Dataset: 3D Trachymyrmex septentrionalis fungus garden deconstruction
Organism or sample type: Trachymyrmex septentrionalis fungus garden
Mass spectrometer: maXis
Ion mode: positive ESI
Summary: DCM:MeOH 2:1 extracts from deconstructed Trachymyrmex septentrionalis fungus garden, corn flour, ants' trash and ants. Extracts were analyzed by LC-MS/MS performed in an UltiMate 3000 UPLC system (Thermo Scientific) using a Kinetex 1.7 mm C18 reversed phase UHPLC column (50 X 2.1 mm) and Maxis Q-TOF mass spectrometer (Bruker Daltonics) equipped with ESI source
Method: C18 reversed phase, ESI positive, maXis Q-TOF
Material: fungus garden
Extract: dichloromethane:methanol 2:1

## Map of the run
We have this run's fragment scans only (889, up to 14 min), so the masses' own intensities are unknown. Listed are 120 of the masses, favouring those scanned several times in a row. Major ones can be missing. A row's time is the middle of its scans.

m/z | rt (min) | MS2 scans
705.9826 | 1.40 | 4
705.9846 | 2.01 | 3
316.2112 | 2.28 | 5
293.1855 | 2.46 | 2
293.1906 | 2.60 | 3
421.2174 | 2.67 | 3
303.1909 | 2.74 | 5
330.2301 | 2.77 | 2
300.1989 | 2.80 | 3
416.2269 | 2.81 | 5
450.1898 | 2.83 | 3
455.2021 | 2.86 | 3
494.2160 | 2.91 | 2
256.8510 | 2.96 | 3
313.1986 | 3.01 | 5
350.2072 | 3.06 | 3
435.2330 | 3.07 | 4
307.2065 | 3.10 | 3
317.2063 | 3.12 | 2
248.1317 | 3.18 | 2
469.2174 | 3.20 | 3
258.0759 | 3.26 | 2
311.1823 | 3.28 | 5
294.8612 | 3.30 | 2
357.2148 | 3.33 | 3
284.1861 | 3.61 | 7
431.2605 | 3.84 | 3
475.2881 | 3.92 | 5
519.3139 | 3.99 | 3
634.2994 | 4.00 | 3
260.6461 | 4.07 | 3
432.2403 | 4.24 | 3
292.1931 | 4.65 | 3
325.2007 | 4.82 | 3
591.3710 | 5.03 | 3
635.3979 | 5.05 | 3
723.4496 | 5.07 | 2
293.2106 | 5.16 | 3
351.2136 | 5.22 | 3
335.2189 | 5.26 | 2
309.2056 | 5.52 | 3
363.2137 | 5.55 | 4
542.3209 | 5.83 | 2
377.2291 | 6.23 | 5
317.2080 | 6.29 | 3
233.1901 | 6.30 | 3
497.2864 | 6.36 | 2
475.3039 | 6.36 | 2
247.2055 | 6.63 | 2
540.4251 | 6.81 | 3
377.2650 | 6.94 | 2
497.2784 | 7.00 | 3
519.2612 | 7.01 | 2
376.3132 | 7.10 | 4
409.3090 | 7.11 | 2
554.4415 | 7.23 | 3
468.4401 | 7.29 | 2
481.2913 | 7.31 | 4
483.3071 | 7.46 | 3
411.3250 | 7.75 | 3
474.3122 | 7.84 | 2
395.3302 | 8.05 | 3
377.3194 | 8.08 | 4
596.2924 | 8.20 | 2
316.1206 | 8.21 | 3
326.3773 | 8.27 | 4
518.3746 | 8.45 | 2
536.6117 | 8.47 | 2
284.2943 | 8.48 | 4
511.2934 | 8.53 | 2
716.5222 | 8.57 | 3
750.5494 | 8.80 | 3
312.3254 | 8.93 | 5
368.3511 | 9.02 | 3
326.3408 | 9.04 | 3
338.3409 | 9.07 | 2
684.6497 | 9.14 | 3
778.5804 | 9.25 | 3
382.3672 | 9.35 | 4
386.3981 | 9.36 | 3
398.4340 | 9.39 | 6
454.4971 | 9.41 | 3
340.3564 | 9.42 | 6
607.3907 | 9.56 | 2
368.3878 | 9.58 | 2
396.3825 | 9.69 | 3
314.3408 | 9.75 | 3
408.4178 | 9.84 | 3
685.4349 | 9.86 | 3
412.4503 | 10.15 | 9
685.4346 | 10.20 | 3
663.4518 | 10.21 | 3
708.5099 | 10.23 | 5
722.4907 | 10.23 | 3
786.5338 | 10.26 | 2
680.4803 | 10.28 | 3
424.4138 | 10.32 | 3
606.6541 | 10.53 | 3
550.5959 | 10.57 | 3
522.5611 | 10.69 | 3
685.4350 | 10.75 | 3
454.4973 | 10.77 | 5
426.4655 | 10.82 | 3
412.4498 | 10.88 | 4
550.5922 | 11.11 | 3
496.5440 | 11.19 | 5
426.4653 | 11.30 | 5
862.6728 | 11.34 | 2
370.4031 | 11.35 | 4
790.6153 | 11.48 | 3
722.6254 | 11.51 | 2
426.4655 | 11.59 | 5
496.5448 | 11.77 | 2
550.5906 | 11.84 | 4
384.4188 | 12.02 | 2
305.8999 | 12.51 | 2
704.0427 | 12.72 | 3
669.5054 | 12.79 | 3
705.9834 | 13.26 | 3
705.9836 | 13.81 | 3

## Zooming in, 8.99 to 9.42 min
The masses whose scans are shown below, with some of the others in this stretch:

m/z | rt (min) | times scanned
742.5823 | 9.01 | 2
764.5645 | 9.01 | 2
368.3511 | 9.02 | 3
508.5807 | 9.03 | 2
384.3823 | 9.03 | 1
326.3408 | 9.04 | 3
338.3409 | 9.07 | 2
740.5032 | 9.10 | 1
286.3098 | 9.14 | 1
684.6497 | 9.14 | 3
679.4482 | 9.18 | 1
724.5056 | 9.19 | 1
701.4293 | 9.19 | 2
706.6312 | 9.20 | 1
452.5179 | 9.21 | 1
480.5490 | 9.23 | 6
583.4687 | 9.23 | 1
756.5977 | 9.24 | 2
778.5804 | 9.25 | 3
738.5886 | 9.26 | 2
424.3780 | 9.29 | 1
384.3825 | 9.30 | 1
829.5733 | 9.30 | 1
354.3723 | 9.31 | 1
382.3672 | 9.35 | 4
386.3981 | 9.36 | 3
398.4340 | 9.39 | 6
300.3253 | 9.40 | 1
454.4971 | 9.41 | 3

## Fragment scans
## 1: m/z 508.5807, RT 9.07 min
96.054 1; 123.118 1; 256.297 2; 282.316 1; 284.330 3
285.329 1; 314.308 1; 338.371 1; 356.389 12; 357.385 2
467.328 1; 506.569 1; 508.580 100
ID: Ion formula probably C35H74N+. This scan alone may not settle the call.

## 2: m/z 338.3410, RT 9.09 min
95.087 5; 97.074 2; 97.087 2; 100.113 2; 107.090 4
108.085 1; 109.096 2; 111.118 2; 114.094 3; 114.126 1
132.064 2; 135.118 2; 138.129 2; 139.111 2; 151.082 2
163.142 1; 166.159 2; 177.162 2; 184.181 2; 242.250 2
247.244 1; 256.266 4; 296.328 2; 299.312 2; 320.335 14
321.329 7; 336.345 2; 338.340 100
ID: The ion is C22H44NO+.

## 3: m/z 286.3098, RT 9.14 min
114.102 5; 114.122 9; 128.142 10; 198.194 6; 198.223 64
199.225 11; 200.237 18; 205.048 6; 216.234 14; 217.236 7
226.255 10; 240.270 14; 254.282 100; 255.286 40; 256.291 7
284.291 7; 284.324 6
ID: The ion is C18H40NO+. This scan alone may not settle the call.

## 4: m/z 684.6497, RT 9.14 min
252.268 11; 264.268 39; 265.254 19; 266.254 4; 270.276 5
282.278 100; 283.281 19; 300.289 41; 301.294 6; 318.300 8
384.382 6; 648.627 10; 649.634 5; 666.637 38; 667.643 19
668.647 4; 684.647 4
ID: A weak lead: Cer 42:0;O4, C42H85NO5, [M+H]+. (p = 0.53).
Fragment ions:
252.268 C17H34N+
264.268 C18H34N+
265.254 C18H33O+
282.278 C18H36NO+
300.289 C18H38NO2+
318.300 C18H40NO3+
648.627 C42H82NO3+ (loss of 2 H2O)
684.647 C42H86NO5+ precursor

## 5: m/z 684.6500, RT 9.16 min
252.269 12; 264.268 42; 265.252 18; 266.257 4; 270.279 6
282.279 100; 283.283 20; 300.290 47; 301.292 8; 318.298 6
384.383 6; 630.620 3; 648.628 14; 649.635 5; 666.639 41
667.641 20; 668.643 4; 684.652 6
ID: A weak lead: Cer 42:0;O4, C42H85NO5, [M+H]+. (p = 0.53).
Fragment ions:
252.269 C17H34N+
264.268 C18H34N+
265.252 C18H33O+
270.279 C17H36NO+
282.279 C18H36NO+
300.290 C18H38NO2+
384.383 C24H50NO2+
648.628 C42H82NO3+ (loss of 2 H2O)
666.639 C42H84NO4+ (loss of H2O)
684.652 C42H86NO5+ precursor

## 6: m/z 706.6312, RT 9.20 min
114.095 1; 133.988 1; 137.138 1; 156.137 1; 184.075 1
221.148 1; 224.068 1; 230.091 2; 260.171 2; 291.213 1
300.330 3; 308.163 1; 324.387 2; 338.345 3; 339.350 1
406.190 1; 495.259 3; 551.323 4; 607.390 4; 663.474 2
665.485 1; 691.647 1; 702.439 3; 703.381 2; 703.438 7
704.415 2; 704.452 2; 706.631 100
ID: Elutes with scan 4, and together they fit one molecule, C42H85NO5, as [M+H]+ there and [M+Na]+ here. The ion is then C42H85NNaO5+.

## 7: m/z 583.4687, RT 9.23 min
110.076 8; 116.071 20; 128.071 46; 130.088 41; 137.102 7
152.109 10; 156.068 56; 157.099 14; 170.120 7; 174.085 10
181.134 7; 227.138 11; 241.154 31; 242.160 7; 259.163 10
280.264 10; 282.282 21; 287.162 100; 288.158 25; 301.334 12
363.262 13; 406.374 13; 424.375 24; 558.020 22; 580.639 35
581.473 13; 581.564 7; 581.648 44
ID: By mass alone: 130.088 C6H12NO2+, 116.071 C5H10NO2+.

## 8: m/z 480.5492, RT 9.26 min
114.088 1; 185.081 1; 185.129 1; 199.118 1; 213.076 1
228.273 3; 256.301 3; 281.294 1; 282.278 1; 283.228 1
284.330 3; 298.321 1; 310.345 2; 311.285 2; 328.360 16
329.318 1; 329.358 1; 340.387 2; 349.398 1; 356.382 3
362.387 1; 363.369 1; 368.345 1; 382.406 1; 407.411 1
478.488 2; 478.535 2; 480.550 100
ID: Ion formula probably C33H70N+.

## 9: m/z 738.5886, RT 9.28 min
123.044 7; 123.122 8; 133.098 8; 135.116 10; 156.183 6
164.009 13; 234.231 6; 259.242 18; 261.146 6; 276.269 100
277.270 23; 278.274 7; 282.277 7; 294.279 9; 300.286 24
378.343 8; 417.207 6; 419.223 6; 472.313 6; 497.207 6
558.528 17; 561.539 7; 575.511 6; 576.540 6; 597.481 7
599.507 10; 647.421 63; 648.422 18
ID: Probably HexCer 37:3;O2, C43H79NO8, as [M+H]+.

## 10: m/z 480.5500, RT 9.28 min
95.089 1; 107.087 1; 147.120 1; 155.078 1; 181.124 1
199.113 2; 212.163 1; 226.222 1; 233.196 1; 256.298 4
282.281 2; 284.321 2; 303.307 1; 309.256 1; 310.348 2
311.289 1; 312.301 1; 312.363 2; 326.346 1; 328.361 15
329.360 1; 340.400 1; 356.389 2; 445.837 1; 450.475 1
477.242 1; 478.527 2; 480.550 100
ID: Ion formula probably C33H70N+.

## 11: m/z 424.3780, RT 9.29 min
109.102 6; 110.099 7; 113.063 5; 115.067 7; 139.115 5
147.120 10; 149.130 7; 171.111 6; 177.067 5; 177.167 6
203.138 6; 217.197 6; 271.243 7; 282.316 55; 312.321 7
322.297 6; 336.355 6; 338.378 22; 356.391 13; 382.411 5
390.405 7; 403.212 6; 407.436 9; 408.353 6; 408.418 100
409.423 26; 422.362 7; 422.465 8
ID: Ion formula probably C26H50NO3+. Much of the strong signal is not assigned to this ion.

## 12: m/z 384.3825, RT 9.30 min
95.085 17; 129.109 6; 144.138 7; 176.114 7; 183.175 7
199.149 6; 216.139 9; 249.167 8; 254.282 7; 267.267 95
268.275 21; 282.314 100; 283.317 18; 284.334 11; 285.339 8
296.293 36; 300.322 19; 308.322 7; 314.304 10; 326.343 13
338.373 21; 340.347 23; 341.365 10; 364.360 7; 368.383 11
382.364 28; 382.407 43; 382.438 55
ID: Ion formula probably C24H50NO2+. This scan alone may not settle the call.

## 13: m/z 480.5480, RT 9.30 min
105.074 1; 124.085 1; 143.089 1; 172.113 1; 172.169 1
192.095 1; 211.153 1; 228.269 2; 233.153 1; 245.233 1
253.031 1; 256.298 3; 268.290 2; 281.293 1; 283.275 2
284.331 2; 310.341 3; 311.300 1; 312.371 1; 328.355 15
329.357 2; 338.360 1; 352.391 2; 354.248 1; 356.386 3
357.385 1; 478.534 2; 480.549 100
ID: Ion formula probably C33H70N+. This scan alone may not settle the call.

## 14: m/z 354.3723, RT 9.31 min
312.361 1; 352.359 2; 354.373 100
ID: Ion formula probably C23H48NO+.

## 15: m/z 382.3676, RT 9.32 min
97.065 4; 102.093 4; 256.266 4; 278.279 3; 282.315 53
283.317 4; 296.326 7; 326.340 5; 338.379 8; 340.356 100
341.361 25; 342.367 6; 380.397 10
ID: The ion is C24H48NO2+. This scan alone may not settle the call.

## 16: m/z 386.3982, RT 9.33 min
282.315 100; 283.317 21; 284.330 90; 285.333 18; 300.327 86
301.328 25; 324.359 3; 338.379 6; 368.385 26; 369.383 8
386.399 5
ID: Ion C24H52NO2+, likely [M+H]+ of C24H51NO2; structure open. (p = 0.71).
Fragment ions:
282.315 C19H40N+ (loss of C5H12O2)
284.330 C19H42N+ (loss of C5H10O2)
300.327 C19H42NO+ (loss of C5H10O)
338.379 C23H48N+ (loss of CH4O2)
386.399 C24H52NO2+ precursor

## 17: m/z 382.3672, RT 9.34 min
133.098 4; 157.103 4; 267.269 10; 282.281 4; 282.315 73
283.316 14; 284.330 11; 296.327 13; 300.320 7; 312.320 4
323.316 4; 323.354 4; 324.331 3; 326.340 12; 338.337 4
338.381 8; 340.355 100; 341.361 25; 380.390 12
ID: The ion is C24H48NO2+. This scan alone may not settle the call.

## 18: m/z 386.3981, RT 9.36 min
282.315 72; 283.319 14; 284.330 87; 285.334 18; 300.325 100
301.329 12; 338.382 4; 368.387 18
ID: Ion formula probably C24H52NO2+. Another ion of the same compound would help confirm this.

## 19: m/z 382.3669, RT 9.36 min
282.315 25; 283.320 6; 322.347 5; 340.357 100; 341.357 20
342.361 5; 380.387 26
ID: The ion is C24H48NO2+. This scan alone may not settle the call. (p = 0.93).
Fragment ions:
282.315 C19H40N+ (loss of C5H8O2)
322.347 C22H44N+ (loss of C2H4O2)
340.357 C22H46NO+ (loss of C2H2O)

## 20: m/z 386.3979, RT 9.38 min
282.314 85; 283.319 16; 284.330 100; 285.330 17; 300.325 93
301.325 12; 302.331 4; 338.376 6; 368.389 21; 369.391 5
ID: Ion C24H52NO2+, likely [M+H]+ of C24H51NO2; structure open. (p = 0.72).
Fragment ions:
284.330 C19H42N+ (loss of C5H10O2)
300.325 C19H42NO+ (loss of C5H10O)
368.389 C24H50NO+ (loss of H2O)

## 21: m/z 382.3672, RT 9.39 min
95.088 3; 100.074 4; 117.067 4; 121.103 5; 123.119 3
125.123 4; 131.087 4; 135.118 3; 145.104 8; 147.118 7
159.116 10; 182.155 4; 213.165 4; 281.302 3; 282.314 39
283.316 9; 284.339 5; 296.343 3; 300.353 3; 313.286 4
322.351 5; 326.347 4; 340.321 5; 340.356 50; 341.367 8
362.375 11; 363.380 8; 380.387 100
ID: Ion formula probably C24H48NO2+. This scan alone may not settle the call.

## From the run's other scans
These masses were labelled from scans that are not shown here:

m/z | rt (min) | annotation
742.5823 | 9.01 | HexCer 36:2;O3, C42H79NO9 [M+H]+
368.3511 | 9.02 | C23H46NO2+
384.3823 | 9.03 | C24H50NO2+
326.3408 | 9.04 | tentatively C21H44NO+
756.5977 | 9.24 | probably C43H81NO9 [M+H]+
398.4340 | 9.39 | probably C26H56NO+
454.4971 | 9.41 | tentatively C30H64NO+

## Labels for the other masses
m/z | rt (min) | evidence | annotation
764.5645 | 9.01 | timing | probably [M+Na]+ of the molecule that gives 742.5823 (HexCer 36:2;O3)
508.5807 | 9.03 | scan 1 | tentatively C35H74N+
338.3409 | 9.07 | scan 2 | probably C22H44NO+
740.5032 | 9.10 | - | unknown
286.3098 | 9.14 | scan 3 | probably C18H40NO+
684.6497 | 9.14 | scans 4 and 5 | tentatively Cer 42:0;O4, C42H85NO5 [M+H]+
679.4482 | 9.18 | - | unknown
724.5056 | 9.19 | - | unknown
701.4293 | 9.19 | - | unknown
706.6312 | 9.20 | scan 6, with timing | probably [M+Na]+ of the molecule that gives 684.6497 (tentatively Cer 42:0;O4)
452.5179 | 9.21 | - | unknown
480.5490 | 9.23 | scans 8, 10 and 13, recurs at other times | tentatively C33H70N+ (perhaps background, or a peak's tail)
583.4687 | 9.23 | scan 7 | unknown
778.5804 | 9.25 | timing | probably [M+Na]+ of the molecule that gives 756.5977 (C43H81NO9)
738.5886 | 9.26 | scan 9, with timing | likely HexCer 37:3;O2, C43H79NO8 [M+H]+, though it may just be [M+H-H2O]+ of the molecule that gives 756.5977 (C43H81NO9)
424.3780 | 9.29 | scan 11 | tentatively C26H50NO3+ (the spectrum may be mixed)
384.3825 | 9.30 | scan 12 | tentatively C24H50NO2+
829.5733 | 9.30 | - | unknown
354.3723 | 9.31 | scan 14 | tentatively C23H48NO+
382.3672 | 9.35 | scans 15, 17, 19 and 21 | probably C24H48NO2+
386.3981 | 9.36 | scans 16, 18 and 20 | probably C24H51NO2 [M+H]+
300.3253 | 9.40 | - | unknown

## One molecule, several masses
- At 9.01 min, 2 masses probably come from one molecule, HexCer 36:2;O3 (C42H79NO9): 742.5823 [M+H]+ and 764.5645 [M+Na]+.
- At 9.14 min, 2 masses probably come from one molecule, tentatively Cer 42:0;O4 (C42H85NO5): 684.6497 [M+H]+ and 706.6312 [M+Na]+.
- At 9.24 min, 2 masses probably come from one molecule, C43H81NO9: 756.5977 [M+H]+ and 778.5804 [M+Na]+.